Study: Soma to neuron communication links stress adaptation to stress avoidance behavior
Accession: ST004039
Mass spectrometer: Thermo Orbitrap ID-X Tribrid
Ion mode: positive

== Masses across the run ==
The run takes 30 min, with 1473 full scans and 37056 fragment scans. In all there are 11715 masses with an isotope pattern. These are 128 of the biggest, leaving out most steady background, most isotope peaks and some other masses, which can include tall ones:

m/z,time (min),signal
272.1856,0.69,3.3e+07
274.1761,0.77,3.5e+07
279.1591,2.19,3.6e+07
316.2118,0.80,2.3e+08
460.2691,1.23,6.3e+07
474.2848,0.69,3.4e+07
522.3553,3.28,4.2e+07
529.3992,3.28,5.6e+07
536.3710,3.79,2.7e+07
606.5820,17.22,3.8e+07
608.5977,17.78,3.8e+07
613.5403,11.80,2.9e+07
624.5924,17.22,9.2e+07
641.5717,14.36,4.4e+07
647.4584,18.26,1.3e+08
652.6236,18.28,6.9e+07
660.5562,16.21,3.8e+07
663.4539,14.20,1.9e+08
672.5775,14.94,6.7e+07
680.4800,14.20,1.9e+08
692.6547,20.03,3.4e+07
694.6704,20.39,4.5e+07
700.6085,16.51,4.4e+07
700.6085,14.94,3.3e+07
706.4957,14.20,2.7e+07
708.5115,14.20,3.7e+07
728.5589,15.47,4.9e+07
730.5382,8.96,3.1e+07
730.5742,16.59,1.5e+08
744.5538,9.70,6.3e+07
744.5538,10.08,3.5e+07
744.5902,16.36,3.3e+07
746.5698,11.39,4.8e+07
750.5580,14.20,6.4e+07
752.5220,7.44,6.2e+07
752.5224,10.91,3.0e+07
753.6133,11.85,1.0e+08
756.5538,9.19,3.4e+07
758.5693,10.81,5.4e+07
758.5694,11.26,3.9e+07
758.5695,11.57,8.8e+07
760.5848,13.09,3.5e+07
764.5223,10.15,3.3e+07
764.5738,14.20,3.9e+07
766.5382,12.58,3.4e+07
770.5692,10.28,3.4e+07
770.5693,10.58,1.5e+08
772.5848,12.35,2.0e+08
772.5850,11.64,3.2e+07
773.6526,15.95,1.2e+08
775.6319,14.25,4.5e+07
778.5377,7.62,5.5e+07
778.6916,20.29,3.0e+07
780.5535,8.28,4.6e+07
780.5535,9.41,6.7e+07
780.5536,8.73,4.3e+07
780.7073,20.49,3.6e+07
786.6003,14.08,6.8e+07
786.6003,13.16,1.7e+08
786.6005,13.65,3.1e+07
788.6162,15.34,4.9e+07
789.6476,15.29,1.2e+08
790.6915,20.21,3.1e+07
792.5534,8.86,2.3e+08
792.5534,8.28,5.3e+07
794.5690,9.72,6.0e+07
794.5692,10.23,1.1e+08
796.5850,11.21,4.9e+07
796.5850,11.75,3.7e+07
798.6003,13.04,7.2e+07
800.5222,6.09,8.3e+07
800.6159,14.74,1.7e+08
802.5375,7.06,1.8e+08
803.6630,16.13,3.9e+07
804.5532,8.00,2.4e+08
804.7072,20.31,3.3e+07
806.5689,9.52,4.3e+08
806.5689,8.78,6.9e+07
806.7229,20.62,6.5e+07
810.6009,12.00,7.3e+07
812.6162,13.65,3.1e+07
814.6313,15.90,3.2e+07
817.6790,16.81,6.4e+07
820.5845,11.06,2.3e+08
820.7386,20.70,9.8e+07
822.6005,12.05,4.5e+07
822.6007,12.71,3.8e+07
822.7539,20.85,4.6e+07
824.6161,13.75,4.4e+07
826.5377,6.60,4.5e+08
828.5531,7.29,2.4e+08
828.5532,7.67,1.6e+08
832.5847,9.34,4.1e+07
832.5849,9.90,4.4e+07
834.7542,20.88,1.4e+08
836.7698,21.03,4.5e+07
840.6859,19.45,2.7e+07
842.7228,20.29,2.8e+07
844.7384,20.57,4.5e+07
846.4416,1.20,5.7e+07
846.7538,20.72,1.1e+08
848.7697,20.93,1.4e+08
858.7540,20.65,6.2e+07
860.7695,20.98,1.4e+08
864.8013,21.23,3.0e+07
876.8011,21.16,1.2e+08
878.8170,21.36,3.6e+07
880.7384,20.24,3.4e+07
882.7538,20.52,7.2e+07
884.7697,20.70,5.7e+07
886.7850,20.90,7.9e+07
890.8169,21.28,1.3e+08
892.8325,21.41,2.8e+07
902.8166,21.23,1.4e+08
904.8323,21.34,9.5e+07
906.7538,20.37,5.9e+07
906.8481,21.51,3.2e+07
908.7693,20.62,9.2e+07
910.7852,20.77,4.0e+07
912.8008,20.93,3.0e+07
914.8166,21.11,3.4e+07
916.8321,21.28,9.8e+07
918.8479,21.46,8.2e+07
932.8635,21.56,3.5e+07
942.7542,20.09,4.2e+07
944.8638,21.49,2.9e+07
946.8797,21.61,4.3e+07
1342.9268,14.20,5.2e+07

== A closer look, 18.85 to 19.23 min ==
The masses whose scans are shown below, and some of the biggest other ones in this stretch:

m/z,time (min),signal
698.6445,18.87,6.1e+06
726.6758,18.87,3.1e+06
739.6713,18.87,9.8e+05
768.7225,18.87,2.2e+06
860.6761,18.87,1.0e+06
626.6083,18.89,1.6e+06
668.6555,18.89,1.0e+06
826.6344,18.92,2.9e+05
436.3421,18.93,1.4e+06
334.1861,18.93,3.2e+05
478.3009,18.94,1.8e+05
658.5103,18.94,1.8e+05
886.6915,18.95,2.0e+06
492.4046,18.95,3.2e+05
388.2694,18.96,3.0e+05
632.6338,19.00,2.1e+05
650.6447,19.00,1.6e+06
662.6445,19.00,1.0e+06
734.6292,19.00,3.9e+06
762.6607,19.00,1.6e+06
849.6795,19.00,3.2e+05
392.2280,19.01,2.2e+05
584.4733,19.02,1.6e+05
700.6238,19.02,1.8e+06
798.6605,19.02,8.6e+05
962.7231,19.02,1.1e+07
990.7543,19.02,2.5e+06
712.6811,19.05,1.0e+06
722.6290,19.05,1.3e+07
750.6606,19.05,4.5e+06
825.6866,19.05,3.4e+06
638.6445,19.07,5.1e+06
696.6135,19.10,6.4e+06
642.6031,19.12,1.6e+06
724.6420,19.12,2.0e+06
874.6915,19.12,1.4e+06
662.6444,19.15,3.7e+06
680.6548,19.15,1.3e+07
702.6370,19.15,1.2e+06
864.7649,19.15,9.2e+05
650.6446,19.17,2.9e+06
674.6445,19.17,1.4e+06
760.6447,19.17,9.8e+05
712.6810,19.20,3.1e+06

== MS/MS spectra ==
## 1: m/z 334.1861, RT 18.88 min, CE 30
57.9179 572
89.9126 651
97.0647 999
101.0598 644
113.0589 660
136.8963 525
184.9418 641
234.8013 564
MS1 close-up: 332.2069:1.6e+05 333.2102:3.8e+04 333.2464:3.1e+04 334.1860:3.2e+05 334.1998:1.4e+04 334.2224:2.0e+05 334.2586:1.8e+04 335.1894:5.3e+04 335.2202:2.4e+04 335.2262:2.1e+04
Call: Ion formula probably C15H28NO7+. A better scan would help confirm this. Some main peaks are unassigned, so the spectrum may be mixed.

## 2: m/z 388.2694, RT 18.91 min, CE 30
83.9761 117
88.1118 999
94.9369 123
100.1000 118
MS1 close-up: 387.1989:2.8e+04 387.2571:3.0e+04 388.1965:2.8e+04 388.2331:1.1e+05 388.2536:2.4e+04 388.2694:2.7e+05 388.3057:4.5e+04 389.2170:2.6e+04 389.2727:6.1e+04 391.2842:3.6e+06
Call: Ion formula probably C20H38NO6+. A better scan would help confirm this.

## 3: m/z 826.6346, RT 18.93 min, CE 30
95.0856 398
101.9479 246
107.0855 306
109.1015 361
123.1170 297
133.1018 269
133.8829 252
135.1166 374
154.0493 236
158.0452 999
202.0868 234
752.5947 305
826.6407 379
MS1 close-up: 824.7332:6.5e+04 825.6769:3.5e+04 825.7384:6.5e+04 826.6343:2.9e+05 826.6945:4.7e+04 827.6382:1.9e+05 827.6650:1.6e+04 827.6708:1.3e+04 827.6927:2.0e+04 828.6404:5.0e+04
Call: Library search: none. Formula: undetermined. Low-mass fragments fit 154.0493 C7H8NO3+, 135.1166 C10H15+, 123.1170 C9H15+, 107.0855 C8H11+, 95.0856 C7H11+.

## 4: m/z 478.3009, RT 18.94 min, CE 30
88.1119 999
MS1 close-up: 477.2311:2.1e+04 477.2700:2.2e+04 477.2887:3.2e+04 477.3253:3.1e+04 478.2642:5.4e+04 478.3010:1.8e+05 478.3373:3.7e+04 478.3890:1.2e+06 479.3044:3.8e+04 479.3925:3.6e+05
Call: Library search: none. Formula candidates: C23H44NO9+ 0.82. Low-mass fragments fit 88.1119 C5H14N+. The spectrum may be mixed.

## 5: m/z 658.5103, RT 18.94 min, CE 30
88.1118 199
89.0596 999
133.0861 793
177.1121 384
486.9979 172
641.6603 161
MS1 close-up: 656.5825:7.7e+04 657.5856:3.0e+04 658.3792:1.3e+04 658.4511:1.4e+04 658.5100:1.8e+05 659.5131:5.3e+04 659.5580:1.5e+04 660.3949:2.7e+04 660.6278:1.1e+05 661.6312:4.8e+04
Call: C33H72NO11+; most likely C33H68O11 as [M+NH4]+. No structure assigned.
Ranked candidates for C33H68O11 [M+NH4]+:
- C13-Alcohol-10-ethoxylate, CCCCCCCCCCCCCOCCOCCOCCOCCOCCOCCOCCOCCOCCOCCO: 23%
- CCCCCCCCCCCC(C)OCCOCCOCCOCCOCCOCCOCCOCCOCCOCCO: 20%
- CC(C)CCCCCCCCCCOCCOCCOCCOCCOCCOCCOCCOCCOCCOCCO: 5%
- none of these: 52%

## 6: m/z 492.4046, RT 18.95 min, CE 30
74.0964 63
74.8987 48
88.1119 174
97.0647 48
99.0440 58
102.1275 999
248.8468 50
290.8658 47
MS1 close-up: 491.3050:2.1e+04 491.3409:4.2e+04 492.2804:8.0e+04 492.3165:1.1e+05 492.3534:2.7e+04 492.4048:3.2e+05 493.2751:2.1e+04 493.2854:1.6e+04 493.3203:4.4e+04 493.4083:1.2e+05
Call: Fragments: 99.0440 C5H7O2+, 97.0647 C6H9O+. Ion formula probably C30H54NO4+.

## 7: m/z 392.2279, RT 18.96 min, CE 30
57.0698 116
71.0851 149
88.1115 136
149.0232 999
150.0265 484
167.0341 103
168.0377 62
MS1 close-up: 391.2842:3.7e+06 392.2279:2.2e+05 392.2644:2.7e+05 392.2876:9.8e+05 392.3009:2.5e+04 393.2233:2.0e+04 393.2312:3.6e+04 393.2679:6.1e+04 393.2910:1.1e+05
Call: Ion formula probably C18H34NO8+. This spectrum alone may not be enough to confirm it. The spectrum may be mixed.

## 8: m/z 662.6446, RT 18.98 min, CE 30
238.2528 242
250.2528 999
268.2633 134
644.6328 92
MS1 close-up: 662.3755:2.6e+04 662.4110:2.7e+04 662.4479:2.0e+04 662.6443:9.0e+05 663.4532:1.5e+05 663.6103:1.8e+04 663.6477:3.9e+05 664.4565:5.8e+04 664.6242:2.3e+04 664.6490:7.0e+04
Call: The ion is C43H84NO3+.

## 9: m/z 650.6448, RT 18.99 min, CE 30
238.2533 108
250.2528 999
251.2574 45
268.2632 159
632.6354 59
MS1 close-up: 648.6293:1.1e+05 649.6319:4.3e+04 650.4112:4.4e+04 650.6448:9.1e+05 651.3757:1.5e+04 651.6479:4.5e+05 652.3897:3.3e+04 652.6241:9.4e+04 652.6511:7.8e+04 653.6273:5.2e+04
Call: Peaks explained: 268.2632 C17H34NO+, 250.2528 C17H32N+, 238.2533 C16H32N+. C42H84NO3+; most likely C42H83NO3 as [M+H]+. No structure assigned.

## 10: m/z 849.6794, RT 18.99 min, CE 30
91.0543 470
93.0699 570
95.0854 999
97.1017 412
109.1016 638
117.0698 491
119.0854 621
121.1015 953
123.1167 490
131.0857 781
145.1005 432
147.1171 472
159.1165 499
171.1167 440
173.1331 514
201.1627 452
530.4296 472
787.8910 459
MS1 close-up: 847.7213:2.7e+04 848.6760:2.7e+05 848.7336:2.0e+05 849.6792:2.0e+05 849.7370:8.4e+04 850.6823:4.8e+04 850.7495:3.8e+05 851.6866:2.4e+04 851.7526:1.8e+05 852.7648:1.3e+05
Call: Ion formula probably C54H90NO6+.

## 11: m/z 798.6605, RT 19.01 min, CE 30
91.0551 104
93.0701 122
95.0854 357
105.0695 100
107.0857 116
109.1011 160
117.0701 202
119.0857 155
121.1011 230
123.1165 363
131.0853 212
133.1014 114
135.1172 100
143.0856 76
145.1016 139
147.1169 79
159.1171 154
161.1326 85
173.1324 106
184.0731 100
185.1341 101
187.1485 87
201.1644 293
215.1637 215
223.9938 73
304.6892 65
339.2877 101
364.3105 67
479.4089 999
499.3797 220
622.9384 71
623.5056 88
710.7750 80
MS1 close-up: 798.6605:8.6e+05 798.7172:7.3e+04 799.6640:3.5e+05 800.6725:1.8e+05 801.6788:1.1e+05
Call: Peaks explained: 479.4089 C30H55O4+, 201.1644 C15H21+, 123.1165 C9H15+, 95.0854 C7H11+. Level 3: TG 47:6 | C50H84O6 | [M+NH4]+. Only the total of carbons and double bonds is known.

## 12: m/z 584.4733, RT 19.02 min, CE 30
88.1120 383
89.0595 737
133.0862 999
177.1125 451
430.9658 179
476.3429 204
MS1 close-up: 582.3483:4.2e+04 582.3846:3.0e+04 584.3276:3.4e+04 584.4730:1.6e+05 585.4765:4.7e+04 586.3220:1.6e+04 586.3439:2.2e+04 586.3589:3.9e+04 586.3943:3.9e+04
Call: Assigned product ions: 177.1125 C8H17O4+, 133.0862 C6H13O3+, 89.0595 C4H9O2+. The ion is C30H66NO9+.

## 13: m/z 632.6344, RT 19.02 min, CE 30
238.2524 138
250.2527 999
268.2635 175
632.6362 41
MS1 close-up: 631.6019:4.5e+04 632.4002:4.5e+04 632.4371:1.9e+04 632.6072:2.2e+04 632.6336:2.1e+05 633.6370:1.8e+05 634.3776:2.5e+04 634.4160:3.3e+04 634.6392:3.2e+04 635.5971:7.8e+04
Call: Comes out with scan 9, and together they fit one molecule, C42H83NO3, as [M+H]+ there and [M+H-H2O]+ here. The ion is then C42H82NO2+.

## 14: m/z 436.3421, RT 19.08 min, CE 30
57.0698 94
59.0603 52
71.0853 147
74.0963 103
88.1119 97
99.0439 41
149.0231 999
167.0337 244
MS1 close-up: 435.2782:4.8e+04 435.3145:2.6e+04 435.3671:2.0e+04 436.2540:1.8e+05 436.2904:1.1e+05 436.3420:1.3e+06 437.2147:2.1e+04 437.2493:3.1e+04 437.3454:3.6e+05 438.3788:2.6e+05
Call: C26H46NO4+; most likely C26H42O4 as [M+NH4]+. No structure assigned.

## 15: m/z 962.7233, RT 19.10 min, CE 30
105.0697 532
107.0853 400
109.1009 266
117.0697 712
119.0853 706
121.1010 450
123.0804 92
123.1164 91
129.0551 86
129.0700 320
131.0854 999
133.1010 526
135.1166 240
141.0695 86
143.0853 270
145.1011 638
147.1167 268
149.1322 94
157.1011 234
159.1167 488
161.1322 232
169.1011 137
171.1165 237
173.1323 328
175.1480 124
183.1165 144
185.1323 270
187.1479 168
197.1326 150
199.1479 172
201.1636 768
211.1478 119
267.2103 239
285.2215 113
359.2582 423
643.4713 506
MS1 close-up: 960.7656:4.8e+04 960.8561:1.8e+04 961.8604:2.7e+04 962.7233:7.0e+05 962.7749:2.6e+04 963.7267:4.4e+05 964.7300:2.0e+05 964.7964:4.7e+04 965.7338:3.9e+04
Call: Assigned product ions: 201.1636 C15H21+, 131.0854 C10H11+, 119.0853 C9H11+, 117.0697 C9H9+. The ion is C63H96NO6+. Class: Glycerolipids.

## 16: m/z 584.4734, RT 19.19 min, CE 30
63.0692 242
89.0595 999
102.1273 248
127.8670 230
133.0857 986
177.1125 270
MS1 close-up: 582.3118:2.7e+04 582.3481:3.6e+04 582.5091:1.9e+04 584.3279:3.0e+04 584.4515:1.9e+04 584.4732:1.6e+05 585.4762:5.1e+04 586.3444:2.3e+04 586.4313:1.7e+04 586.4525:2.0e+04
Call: The ion is C30H66NO9+.

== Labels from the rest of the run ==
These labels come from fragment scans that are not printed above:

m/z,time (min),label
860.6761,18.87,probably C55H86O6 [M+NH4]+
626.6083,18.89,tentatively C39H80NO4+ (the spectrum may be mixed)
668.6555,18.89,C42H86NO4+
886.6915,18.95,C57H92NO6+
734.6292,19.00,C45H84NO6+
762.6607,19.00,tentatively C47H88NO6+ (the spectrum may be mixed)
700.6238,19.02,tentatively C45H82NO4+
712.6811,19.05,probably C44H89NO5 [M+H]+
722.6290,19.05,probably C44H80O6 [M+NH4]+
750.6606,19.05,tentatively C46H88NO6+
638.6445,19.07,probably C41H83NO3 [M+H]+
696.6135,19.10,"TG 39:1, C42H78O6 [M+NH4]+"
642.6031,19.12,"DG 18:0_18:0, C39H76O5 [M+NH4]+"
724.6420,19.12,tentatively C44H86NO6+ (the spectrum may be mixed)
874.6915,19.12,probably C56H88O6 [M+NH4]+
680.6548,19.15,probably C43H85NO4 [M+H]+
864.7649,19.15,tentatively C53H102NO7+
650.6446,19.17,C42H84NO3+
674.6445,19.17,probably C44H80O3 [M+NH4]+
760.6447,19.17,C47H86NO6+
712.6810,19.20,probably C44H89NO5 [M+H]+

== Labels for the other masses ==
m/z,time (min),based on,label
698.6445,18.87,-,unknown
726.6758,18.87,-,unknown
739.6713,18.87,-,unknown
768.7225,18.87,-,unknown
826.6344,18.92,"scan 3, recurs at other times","unknown (perhaps background, or a peak's tail)"
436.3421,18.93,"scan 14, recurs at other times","probably C26H42O4 [M+NH4]+ (perhaps background, or a peak's tail)"
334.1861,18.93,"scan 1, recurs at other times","tentatively C15H28NO7+ (the spectrum may be mixed) (perhaps background, or a peak's tail)"
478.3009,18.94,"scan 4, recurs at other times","unknown (perhaps background, or a peak's tail)"
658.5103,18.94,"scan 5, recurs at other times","probably C33H68O11 [M+NH4]+ (perhaps background, or a peak's tail)"
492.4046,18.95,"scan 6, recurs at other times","tentatively C30H54NO4+ (perhaps background, or a peak's tail)"
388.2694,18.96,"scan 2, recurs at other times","tentatively C20H38NO6+ (perhaps background, or a peak's tail)"
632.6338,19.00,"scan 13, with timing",probably [M+H-H2O]+ of the molecule that gives 650.6447 (C42H83NO3)
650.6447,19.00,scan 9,probably C42H83NO3 [M+H]+
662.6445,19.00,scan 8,C43H84NO3+
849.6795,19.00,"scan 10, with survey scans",probably an isotope peak of 848.6761
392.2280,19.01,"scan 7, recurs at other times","tentatively C18H34NO8+ (the spectrum may be mixed) (perhaps background, or a peak's tail)"
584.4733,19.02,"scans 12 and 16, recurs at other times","C30H66NO9+ (perhaps background, or a peak's tail)"
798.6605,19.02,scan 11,"TG 47:6, C50H84O6 [M+NH4]+"
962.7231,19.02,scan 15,C63H96NO6+
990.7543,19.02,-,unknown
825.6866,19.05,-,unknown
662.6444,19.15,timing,probably [M+H-H2O]+ of the molecule that gives 680.6548 (C43H85NO4)
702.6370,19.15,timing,probably [M+Na]+ of the molecule that gives 680.6548 (C43H85NO4)

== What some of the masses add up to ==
- At 19.00 min, 2 masses probably come from one molecule, C42H83NO3: 650.6447 [M+H]+ and 632.6338 [M+H-H2O]+.
- At 19.15 min, 3 masses probably come from one molecule, C43H85NO4: 680.6548 [M+H]+, 702.6370 [M+Na]+ and 662.6444 [M+H-H2O]+.